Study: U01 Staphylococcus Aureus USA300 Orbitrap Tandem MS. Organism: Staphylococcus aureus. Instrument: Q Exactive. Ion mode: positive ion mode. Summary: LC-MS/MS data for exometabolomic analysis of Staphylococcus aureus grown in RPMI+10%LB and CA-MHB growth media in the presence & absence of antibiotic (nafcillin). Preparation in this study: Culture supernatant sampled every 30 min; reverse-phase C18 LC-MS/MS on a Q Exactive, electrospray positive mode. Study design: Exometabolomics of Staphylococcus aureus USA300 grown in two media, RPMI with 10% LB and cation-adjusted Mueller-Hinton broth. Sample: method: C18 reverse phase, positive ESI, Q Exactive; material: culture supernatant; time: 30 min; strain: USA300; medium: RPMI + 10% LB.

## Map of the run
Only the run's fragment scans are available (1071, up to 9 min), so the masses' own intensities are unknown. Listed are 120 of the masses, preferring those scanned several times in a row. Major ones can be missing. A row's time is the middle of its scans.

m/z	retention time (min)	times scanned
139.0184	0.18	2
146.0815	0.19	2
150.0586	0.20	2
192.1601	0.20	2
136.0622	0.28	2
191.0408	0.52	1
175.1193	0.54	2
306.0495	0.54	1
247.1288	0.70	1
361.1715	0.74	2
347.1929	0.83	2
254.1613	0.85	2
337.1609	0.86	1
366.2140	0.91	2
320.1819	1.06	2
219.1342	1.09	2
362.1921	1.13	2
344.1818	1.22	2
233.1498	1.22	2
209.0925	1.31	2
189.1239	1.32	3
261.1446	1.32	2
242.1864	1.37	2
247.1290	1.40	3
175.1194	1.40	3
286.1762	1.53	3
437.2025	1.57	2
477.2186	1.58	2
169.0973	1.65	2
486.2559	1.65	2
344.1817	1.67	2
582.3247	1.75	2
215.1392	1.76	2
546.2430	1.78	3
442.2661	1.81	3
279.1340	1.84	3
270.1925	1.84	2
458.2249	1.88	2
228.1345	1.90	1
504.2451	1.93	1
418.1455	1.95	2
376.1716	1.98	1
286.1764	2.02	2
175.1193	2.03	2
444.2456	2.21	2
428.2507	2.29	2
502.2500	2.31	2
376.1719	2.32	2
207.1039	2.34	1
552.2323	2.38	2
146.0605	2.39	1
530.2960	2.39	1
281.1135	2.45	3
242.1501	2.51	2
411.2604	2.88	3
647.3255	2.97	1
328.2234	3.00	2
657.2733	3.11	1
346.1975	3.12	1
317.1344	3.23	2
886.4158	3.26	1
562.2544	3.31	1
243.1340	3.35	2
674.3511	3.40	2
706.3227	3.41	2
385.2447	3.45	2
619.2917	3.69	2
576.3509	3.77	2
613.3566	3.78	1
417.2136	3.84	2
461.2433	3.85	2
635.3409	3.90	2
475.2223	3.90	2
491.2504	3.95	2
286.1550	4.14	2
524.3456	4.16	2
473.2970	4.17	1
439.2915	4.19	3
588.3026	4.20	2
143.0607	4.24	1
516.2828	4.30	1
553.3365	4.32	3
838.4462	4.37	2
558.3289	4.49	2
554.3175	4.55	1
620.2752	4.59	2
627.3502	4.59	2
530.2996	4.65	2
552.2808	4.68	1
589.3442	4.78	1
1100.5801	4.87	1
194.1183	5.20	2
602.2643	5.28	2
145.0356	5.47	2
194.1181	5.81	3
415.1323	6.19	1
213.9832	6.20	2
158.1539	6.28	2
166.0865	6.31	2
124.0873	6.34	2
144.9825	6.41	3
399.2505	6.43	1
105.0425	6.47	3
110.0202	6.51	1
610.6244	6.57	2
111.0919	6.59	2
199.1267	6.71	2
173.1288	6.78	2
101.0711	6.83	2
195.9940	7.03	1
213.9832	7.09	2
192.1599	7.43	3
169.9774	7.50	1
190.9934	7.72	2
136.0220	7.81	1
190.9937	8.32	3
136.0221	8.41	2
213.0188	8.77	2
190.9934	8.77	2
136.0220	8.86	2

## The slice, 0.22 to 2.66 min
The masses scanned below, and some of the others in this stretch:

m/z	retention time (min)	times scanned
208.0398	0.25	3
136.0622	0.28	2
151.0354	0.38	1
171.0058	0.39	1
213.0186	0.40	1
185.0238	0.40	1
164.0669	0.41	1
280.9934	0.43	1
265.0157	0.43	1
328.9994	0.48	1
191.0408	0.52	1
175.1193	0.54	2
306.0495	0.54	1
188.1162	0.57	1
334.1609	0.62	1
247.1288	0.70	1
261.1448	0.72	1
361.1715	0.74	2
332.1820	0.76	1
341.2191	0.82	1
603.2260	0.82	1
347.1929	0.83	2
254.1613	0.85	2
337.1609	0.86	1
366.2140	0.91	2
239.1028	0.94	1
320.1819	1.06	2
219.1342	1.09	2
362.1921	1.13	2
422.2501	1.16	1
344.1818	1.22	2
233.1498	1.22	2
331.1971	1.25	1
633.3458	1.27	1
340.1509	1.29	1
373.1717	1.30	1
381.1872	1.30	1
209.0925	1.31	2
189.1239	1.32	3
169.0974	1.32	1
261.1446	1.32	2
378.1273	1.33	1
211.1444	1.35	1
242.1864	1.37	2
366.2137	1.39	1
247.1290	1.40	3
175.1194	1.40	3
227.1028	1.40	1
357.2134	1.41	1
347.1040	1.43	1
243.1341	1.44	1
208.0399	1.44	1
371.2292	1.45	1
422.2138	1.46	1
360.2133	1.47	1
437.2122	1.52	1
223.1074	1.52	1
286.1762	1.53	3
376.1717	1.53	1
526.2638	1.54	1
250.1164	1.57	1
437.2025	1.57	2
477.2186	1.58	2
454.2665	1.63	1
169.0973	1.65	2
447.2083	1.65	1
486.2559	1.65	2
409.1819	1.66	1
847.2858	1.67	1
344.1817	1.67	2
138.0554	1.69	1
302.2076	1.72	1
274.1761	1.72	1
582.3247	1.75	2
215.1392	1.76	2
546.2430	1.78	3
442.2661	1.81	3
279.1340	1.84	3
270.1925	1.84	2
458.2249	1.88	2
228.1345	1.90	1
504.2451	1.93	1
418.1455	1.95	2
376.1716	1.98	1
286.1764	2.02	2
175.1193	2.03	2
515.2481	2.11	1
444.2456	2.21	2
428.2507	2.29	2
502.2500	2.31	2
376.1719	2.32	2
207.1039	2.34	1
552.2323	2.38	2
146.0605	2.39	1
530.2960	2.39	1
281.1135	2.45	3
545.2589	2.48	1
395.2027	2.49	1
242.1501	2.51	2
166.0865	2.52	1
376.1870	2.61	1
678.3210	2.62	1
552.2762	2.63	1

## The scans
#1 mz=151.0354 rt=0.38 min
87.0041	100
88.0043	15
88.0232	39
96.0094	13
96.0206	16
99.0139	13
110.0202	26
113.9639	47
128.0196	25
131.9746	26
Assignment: Likely magnesium adduct ion: MgC5H7N2O2+. (p = 0.64)

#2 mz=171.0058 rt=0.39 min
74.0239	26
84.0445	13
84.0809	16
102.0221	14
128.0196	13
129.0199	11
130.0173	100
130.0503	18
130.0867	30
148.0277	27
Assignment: By mass alone: 74.0239 C2H4NO2+. Formula: undetermined. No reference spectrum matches.

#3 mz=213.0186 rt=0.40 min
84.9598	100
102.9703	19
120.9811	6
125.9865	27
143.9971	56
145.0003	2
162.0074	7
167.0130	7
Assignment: Likely calcium adduct ion: CaC6H9N2O4+. (p = 0.89)

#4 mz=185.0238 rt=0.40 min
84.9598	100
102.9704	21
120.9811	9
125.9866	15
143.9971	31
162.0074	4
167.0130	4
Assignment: Likely calcium adduct ion: CaC5H9N2O3+. (p = 0.93)

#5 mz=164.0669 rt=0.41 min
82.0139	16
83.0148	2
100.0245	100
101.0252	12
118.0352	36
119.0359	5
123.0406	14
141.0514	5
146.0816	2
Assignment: Likely magnesium adduct ion: MgC6H10N3O+. (p = 0.56)

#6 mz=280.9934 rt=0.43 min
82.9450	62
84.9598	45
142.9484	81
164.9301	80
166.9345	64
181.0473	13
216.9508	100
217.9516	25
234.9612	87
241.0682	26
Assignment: Likely inorganic or metal-containing ion. (p = 0.80)

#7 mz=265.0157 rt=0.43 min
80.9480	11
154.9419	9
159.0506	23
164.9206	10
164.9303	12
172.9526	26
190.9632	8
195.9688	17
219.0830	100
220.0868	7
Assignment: Likely inorganic or metal-containing ion. (p = 0.80)

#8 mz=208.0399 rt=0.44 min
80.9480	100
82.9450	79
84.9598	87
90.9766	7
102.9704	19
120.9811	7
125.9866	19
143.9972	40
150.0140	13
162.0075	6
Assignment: Likely inorganic or metal-containing ion. (p = 0.80)

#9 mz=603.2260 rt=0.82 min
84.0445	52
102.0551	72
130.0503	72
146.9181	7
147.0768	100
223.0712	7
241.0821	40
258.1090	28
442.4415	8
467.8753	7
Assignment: Ion C23H35N6O13+, likely [M+H]+ of C23H34N6O13; structure open. (p = 0.73).
Annotated peaks: 84.0445: C4H6NO+; 102.0551: C4H8NO2+; 130.0503: C5H8NO3+; 147.0768: C5H11N2O3+; 223.0712: C10H11N2O4+; 241.0821: C10H13N2O5+; 258.1090: C10H16N3O5+

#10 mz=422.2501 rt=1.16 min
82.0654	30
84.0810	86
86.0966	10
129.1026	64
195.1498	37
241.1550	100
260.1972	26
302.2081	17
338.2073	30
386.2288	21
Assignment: Ion C18H36N3O8+, likely [M+H]+ of C18H35N3O8; structure open. (p = 0.79).
Annotated peaks: 82.0654: C5H8N+; 84.0810: C5H10N+; 86.0966: C5H12N+; 129.1026: C6H13N2O+; 195.1498: C11H19N2O+; 241.1550: C12H21N2O3+; 260.1972: C12H26N3O3+; 302.2081: C14H28N3O4+; 338.2073: C17H28N3O4+; 386.2288: C18H32N3O6+

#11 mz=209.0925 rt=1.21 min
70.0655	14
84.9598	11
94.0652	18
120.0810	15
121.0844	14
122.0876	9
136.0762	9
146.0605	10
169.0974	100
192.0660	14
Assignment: Composition C10H13N2O3+; not identified further. (p = 1.00). Likely class: Organooxygen compounds.
Annotated peaks: 70.0655: C4H8N+; 94.0652: C6H8N+; 120.0810: C8H10N+; 136.0762: C8H10NO+; 146.0605: C9H8NO+; 192.0660: C10H10NO3+

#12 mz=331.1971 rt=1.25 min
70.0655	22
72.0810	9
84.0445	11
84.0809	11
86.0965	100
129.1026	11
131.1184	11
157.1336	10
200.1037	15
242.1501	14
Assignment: Ion C14H27N4O5+, likely [M+H]+ of C14H26N4O5; structure open. (p = 0.94).
Candidates for C14H26N4O5 [M+H]+, with the chance of each: Leu-Gln-Ala, CC(C)CC(N)C(=O)NC(CCC(N)=O)C(=O)NC(C)C(=O)O: 0.16; Ile-Gln-Ala, CCC(C)C(N)C(=O)NC(CCC(N)=O)C(=O)NC(C)C(=O)O: 0.06; other: 0.78
Annotated peaks: 70.0655: C4H8N+; 72.0810: C4H10N+; 84.0445: C4H6NO+; 84.0809: C5H10N+; 86.0965: C5H12N+; 129.1026: C6H13N2O+; 131.1184: C6H15N2O+; 157.1336: C8H17N2O+; 200.1037: C8H14N3O3+; 242.1501: C11H20N3O3+

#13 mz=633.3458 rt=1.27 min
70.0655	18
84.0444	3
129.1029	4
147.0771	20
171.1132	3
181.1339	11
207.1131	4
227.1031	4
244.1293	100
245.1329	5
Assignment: By mass alone: 147.0771 C5H11N2O3+, 70.0655 C4H8N+. Ranked ion formulas (unconfirmed): C27H49N6O11+ 0.28. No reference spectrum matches.

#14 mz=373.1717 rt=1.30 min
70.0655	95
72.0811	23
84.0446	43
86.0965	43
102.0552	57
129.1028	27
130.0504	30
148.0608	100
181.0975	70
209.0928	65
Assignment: Ion C15H25N4O7+, likely [M+H]+ of C15H24N4O7; structure open. (p = 0.76).
Annotated peaks: 70.0655: C4H8N+; 72.0811: C4H10N+; 84.0446: C4H6NO+; 86.0965: C5H12N+; 102.0552: C4H8NO2+; 129.1028: C6H13N2O+; 130.0504: C5H8NO3+; 148.0608: C5H10NO4+; 181.0975: C9H13N2O2+; 209.0928: C10H13N2O3+

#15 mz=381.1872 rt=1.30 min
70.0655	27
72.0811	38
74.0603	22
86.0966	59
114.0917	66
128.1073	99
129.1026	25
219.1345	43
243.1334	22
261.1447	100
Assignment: Ion C15H29N2O9+, likely [M+H]+ of C15H28N2O9; structure open. (p = 0.93).
Annotated peaks: 70.0655: C4H8N+; 72.0811: C4H10N+; 74.0603: C3H8NO+; 86.0966: C5H12N+; 114.0917: C6H12NO+; 128.1073: C7H14NO+; 129.1026: C6H13N2O+; 219.1345: C9H19N2O4+; 243.1334: C11H19N2O4+; 261.1447: C11H21N2O5+

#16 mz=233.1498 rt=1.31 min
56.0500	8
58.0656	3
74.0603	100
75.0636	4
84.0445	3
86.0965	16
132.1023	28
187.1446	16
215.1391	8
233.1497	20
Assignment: Ion C10H21N2O4+, likely [M+H]+ of C10H20N2O4; structure open. (p = 0.99). Likely class: Carboxylic acids and derivatives.
Annotated peaks: 56.0500: C3H6N+; 74.0603: C3H8NO+; 86.0965: C5H12N+; 132.1023: C6H14NO2+; 187.1446: C9H19N2O2+; 215.1391: C10H19N2O3+; 233.1497: C10H21N2O4+ precursor

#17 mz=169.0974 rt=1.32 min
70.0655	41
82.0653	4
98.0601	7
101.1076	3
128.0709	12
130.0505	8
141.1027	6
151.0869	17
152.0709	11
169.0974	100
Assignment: Composition C8H13N2O2+; not identified further. (p = 1.00).
Annotated peaks: 70.0655: C4H8N+; 82.0653: C5H8N+; 98.0601: C5H8NO+; 128.0709: C6H10NO2+; 141.1027: C7H13N2O+; 151.0869: C8H11N2O+; 152.0709: C8H10NO2+; 169.0974: C8H13N2O2+ precursor

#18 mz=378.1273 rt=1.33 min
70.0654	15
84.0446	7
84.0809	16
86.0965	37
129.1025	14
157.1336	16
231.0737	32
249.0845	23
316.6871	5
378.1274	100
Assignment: Composition C15H21N3NaO7+; not identified further. This ion alone may not settle the call. (p = 0.95).
Annotated peaks: 70.0654: C4H8N+; 84.0446: C4H6NO+; 84.0809: C5H10N+; 86.0965: C5H12N+; 129.1025: C6H13N2O+; 157.1336: C8H17N2O+; 231.0737: C10H12N2NaO3+; 249.0845: C10H14N2NaO4+; 378.1274: C15H21N3NaO7+ precursor

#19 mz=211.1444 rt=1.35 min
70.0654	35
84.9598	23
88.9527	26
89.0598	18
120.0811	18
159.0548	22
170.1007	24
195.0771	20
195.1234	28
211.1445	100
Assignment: Composition C11H19N2O2+; not identified further.

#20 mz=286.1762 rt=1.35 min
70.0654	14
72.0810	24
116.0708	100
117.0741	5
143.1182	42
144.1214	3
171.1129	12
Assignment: Tentatively Ala-Val-Pro, CC(N)C(=O)NC(C(=O)N1CCCC1C(=O)O)C(C)C or a related isomer (C13H23N3O4, [M+H]+). (p = 0.52). Likely class: Carboxylic acids and derivatives.
Annotated peaks: 70.0654: C4H8N+; 72.0810: C4H10N+; 116.0708: C5H10NO2+; 143.1182: C7H15N2O+; 171.1129: C8H15N2O2+

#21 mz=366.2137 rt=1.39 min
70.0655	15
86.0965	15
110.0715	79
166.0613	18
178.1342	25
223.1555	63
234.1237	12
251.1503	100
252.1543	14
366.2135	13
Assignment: Ion C17H28N5O4+, likely [M+H]+ of C17H27N5O4; structure open. (p = 0.99).
Candidates for C17H27N5O4 [M+H]+, with the chance of each: CCC(C)C(NC(=O)C(N)Cc1cnc[nH]1)C(=O)N1CCCC1C(=O)O: 0.17; CC(C)CC(NC(=O)C(N)Cc1cnc[nH]1)C(=O)N1CCCC1C(=O)O: 0.16; other: 0.67
Annotated peaks: 70.0655: C4H8N+; 86.0965: C5H12N+; 110.0715: C5H8N3+; 166.0613: C7H8N3O2+; 178.1342: C10H16N3+; 223.1555: C11H19N4O+; 234.1237: C12H16N3O2+; 251.1503: C12H19N4O2+; 366.2135: C17H28N5O4+ precursor

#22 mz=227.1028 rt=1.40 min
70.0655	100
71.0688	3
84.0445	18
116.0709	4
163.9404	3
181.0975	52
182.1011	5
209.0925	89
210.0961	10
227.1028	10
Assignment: Composition C10H15N2O4+; not identified further. May be an in-source fragment. (p = 1.00).
Annotated peaks: 70.0655: C4H8N+; 84.0445: C4H6NO+; 181.0975: C9H13N2O2+; 209.0925: C10H13N2O3+; 227.1028: C10H15N2O4+ precursor

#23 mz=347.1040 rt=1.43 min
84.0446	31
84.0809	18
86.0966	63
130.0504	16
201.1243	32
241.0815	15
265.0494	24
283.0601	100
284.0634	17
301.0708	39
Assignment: By mass alone: 130.0504 C5H8NO3+, 86.0966 C5H12N+, 84.0809 C5H10N+, 84.0446 C4H6NO+. Formula: undetermined. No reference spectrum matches.

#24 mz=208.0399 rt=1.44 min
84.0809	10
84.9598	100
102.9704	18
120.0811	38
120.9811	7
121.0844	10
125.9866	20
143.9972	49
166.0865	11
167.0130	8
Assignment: Likely inorganic or metal-containing ion. A better scan would help confirm this. (p = 0.78)

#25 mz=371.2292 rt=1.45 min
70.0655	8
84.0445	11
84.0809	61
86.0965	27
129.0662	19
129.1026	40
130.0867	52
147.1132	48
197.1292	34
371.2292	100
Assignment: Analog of PyroGlu-Pro-Lys (NCCCCC(NC(=O)C1CCCN1C(=O)C1CCC(=O)N1)C(=O)O); mass difference +16.0313, +CH4. That gives C17H30N4O5 ([M+H]+). The scaffold is a hypothesis.
Annotated peaks: 70.0655: C4H8N+; 84.0445: C4H6NO+; 84.0809: C5H10N+; 86.0965: C5H12N+; 129.1026: C6H13N2O+; 130.0867: C6H12NO2+; 147.1132: C6H15N2O2+; 197.1292: C10H17N2O2+; 371.2292: C17H31N4O5+ precursor

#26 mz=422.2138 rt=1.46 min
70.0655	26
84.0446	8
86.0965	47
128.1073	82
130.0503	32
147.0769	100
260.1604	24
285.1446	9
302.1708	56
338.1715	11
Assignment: Ion C17H32N3O9+, likely [M+H]+ of C17H31N3O9; structure open. (p = 0.86).
Candidates for C17H31N3O9 [M+H]+, with the chance of each: CC(C)CC(NC1OC(CO)C(O)C(O)C1O)C(=O)NC(CCC(N)=O)C(=O)O (in silico): 0.12; other: 0.88
Annotated peaks: 70.0655: C4H8N+; 84.0446: C4H6NO+; 86.0965: C5H12N+; 128.1073: C7H14NO+; 130.0503: C5H8NO3+; 147.0769: C5H11N2O3+; 260.1604: C11H22N3O4+; 285.1446: C13H21N2O5+; 302.1708: C13H24N3O5+; 338.1715: C16H24N3O5+

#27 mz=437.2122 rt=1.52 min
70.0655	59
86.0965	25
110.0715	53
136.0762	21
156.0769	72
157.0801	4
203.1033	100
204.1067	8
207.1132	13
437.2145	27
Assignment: By mass alone: 156.0769 C6H10N3O2+, 136.0762 C8H10NO+, 110.0715 C5H8N3+, 86.0965 C5H12N+, 70.0655 C4H8N+. Formula: undetermined. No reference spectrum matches.

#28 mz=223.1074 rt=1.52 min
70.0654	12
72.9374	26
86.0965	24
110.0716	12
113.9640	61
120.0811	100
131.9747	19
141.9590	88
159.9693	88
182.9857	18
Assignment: [M+H]+ of C11H14N2O3; probably Glycyl-phenylalanine, NCC(=O)NC(Cc1ccccc1)C(=O)O or a near isomer. Much of the strong signal is not assigned to this ion.

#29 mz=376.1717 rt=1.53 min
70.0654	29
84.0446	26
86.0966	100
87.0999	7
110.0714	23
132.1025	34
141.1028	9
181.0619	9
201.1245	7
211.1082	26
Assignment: Tentative composition C15H26N3O8+. (p = 0.51).
Candidates for C15H25N3O8 [M+H]+, with the chance of each: CC(C)CC(NC(=O)CCC(N)C(=O)O)C(=O)NC(CC(=O)O)C(=O)O: 0.06; CC(C)CC(NC(=O)CC(NC(=O)CCC(N)C(=O)O)C(=O)O)C(=O)O (in silico): 0.06; Glu-Asp-Ile, CCC(C)C(NC(=O)C(CC(=O)O)NC(=O)C(N)CCC(=O)O)C(=O)O: 0.06; Leu-Asp-Glu, CC(C)CC(N)C(=O)NC(CC(=O)O)C(=O)NC(CCC(=O)O)C(=O)O: 0.05; other: 0.77
Annotated peaks: 70.0654: C4H8N+; 84.0446: C4H6NO+; 86.0966: C5H12N+; 110.0714: C5H8N3+; 132.1025: C6H14NO2+; 141.1028: C7H13N2O+; 181.0619: C8H9N2O3+; 201.1245: C9H17N2O3+; 211.1082: C10H15N2O3+

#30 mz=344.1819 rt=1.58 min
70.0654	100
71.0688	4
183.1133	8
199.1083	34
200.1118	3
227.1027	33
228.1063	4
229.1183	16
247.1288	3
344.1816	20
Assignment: [M+H]+ of C15H25N3O6; probably Pro-Glu-Val, CC(C)C(NC(=O)C(CCC(=O)O)NC(=O)C1CCCN1)C(=O)O or a near isomer. (p = 0.77).
Annotated peaks: 70.0654: C4H8N+; 183.1133: C9H15N2O2+; 199.1083: C9H15N2O3+; 227.1027: C10H15N2O4+; 229.1183: C10H17N2O4+; 344.1816: C15H26N3O6+ precursor

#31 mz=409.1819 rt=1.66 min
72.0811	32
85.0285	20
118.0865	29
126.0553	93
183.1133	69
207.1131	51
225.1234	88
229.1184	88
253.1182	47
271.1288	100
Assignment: Ion C16H29N2O10+, likely [M+H]+ of C16H28N2O10; structure open. (p = 0.81).
Annotated peaks: 72.0811: C4H10N+; 85.0285: C4H5O2+; 118.0865: C5H12NO2+; 126.0553: C6H8NO2+; 183.1133: C9H15N2O2+; 207.1131: C11H15N2O2+; 225.1234: C11H17N2O3+; 229.1184: C10H17N2O4+; 271.1288: C12H19N2O5+

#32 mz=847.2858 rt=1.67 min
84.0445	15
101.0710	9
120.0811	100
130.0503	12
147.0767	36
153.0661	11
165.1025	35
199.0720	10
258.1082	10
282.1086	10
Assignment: Ion C32H48N8O17P+, likely [M+H]+ of C32H47N8O17P; structure open. (p = 0.70).
Annotated peaks: 84.0445: C4H6NO+; 101.0710: C4H9N2O+; 120.0811: C8H10N+; 130.0503: C5H8NO3+; 147.0767: C5H11N2O3+; 153.0661: C7H9N2O2+; 199.0720: C8H11N2O4+

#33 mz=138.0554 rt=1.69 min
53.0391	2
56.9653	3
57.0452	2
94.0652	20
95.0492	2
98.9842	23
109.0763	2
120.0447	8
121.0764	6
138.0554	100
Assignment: Composition C7H8NO2+; not identified further.

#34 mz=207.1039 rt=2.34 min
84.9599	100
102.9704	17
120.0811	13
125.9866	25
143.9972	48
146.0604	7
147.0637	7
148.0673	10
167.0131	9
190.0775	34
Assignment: Likely calcium adduct ion: CaC9H20ONa+. (p = 0.55)

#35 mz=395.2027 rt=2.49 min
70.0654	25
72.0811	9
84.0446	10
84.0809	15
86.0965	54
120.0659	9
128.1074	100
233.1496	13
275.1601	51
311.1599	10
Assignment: Tentative composition C16H31N2O9+. (p = 0.64).
Annotated peaks: 70.0654: C4H8N+; 72.0811: C4H10N+; 84.0446: C4H6NO+; 84.0809: C5H10N+; 86.0965: C5H12N+; 120.0659: C4H10NO3+; 128.1074: C7H14NO+; 233.1496: C10H21N2O4+; 275.1601: C12H23N2O5+; 311.1599: C15H23N2O5+

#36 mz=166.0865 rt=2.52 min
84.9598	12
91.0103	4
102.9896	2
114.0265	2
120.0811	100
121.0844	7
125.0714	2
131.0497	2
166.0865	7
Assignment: Tentative composition C9H12NO2+. May be an in-source fragment. (p = 0.85).
Annotated peaks: 120.0811: C8H10N+; 166.0865: C9H12NO2+ precursor

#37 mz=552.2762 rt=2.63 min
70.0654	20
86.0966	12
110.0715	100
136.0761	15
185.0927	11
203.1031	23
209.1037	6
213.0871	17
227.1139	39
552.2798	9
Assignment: Tentative composition C24H38N7O8+. A better scan would help confirm this. (p = 0.74).
Annotated peaks: 70.0654: C4H8N+; 86.0966: C5H12N+; 110.0715: C5H8N3+; 136.0761: C8H10NO+; 185.0927: C8H13N2O3+; 203.1031: C8H15N2O4+; 209.1037: C9H13N4O2+; 213.0871: C9H13N2O4+; 552.2798: C24H38N7O8+ precursor

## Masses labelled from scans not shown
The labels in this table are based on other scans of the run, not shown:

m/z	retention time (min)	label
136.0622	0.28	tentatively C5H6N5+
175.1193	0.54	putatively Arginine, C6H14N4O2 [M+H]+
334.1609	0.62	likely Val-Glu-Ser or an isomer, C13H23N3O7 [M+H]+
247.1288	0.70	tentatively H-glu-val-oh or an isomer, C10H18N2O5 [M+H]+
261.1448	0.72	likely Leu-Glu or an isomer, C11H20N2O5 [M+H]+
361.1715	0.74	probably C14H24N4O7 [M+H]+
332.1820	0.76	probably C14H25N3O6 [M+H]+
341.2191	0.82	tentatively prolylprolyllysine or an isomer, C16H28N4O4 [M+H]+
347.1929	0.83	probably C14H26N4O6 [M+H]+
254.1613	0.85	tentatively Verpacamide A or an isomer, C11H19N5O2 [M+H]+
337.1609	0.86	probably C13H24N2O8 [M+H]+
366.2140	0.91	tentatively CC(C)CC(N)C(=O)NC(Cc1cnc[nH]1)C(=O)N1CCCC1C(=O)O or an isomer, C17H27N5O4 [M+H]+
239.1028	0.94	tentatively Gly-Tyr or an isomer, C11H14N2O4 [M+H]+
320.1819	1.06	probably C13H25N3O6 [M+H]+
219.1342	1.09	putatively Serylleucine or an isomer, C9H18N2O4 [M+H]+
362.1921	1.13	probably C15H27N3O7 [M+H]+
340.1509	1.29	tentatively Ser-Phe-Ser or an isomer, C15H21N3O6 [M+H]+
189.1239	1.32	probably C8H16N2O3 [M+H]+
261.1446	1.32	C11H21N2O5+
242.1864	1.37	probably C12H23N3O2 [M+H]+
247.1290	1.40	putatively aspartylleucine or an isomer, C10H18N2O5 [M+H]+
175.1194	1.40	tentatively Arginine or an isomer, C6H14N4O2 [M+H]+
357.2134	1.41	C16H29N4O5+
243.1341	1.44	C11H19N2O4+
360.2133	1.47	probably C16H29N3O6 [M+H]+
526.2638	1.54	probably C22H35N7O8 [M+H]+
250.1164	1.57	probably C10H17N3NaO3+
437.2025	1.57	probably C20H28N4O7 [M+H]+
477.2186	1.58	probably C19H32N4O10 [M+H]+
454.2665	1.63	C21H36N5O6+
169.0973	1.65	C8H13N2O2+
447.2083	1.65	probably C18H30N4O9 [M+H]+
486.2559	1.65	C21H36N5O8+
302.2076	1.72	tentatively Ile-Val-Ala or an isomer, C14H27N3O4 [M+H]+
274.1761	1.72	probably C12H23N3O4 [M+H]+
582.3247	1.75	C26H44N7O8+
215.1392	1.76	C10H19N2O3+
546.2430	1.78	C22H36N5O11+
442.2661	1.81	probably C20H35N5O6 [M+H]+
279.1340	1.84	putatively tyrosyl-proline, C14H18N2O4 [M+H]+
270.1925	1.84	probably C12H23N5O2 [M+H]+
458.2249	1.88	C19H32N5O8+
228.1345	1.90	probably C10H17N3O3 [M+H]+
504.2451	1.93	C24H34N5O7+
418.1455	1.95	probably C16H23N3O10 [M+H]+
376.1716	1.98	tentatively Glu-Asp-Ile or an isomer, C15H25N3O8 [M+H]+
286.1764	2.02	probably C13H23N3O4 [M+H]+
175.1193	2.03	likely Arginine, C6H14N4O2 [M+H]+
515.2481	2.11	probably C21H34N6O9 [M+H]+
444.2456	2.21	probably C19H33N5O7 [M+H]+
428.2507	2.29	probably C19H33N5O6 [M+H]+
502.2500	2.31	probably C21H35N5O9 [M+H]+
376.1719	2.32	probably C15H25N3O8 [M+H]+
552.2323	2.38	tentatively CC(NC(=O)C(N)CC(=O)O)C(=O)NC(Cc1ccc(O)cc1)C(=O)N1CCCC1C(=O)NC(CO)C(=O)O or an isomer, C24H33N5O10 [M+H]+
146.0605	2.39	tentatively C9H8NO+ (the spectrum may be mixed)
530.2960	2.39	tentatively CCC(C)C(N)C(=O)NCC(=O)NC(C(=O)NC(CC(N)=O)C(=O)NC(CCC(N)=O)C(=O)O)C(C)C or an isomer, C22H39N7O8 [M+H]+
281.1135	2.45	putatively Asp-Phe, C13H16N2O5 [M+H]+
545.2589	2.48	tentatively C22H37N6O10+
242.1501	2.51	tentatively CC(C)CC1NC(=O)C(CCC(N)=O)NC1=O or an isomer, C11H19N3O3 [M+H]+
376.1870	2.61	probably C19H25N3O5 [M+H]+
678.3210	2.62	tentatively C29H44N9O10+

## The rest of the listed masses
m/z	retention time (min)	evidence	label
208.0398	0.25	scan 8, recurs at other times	probably an inorganic or metal-containing ion (perhaps background, or a peak's tail)
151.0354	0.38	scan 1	probably a magnesium adduct ion
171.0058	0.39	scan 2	unassigned
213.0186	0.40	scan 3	probably a calcium adduct ion
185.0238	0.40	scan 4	probably a calcium adduct ion
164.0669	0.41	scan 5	probably a magnesium adduct ion
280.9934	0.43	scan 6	probably an inorganic or metal-containing ion
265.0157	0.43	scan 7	probably an inorganic or metal-containing ion
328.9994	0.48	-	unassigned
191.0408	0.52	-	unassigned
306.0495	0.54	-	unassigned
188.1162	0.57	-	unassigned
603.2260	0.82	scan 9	probably C23H34N6O13 [M+H]+
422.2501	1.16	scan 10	probably C18H35N3O8 [M+H]+
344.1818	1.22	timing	probably [M+H-H2O]+ of the molecule that gives 362.1921 (C15H27N3O7)
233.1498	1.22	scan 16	probably C10H20N2O4 [M+H]+
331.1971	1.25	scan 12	probably C14H26N4O5 [M+H]+
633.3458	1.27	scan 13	unassigned
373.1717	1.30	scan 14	probably C15H24N4O7 [M+H]+
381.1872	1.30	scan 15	probably C15H28N2O9 [M+H]+
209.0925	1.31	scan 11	C10H13N2O3+
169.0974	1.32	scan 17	C8H13N2O2+
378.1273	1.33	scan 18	probably C15H21N3NaO7+
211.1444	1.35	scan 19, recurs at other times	probably C11H19N2O2+ (perhaps background, or a peak's tail)
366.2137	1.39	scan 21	probably C17H27N5O4 [M+H]+
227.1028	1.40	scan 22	C10H15N2O4+
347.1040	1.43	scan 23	unassigned
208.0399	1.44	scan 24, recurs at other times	probably an inorganic or metal-containing ion (perhaps background, or a peak's tail)
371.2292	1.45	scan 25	probably C17H30N4O5 [M+H]+
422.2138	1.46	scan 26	probably C17H31N3O9 [M+H]+
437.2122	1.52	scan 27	unassigned
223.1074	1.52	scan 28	likely Glycyl-phenylalanine or an isomer, C11H14N2O3 [M+H]+ (the spectrum may be mixed)
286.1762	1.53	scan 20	tentatively Ala-Val-Pro or an isomer, C13H23N3O4 [M+H]+
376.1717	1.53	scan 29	tentatively C15H26N3O8+
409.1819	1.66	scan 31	probably C16H28N2O10 [M+H]+
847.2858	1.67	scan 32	probably C32H47N8O17P [M+H]+
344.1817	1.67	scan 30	likely Pro-Glu-Val or an isomer, C15H25N3O6 [M+H]+
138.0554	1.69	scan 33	probably C7H8NO2+
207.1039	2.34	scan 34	probably a calcium adduct ion
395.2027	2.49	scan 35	tentatively C16H31N2O9+
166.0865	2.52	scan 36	tentatively C9H12NO2+
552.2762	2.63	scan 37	tentatively C24H38N7O8+

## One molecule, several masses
- At 1.13 min, 2 masses probably come from one molecule, C15H27N3O7: 362.1921 [M+H]+ and 344.1818 [M+H-H2O]+.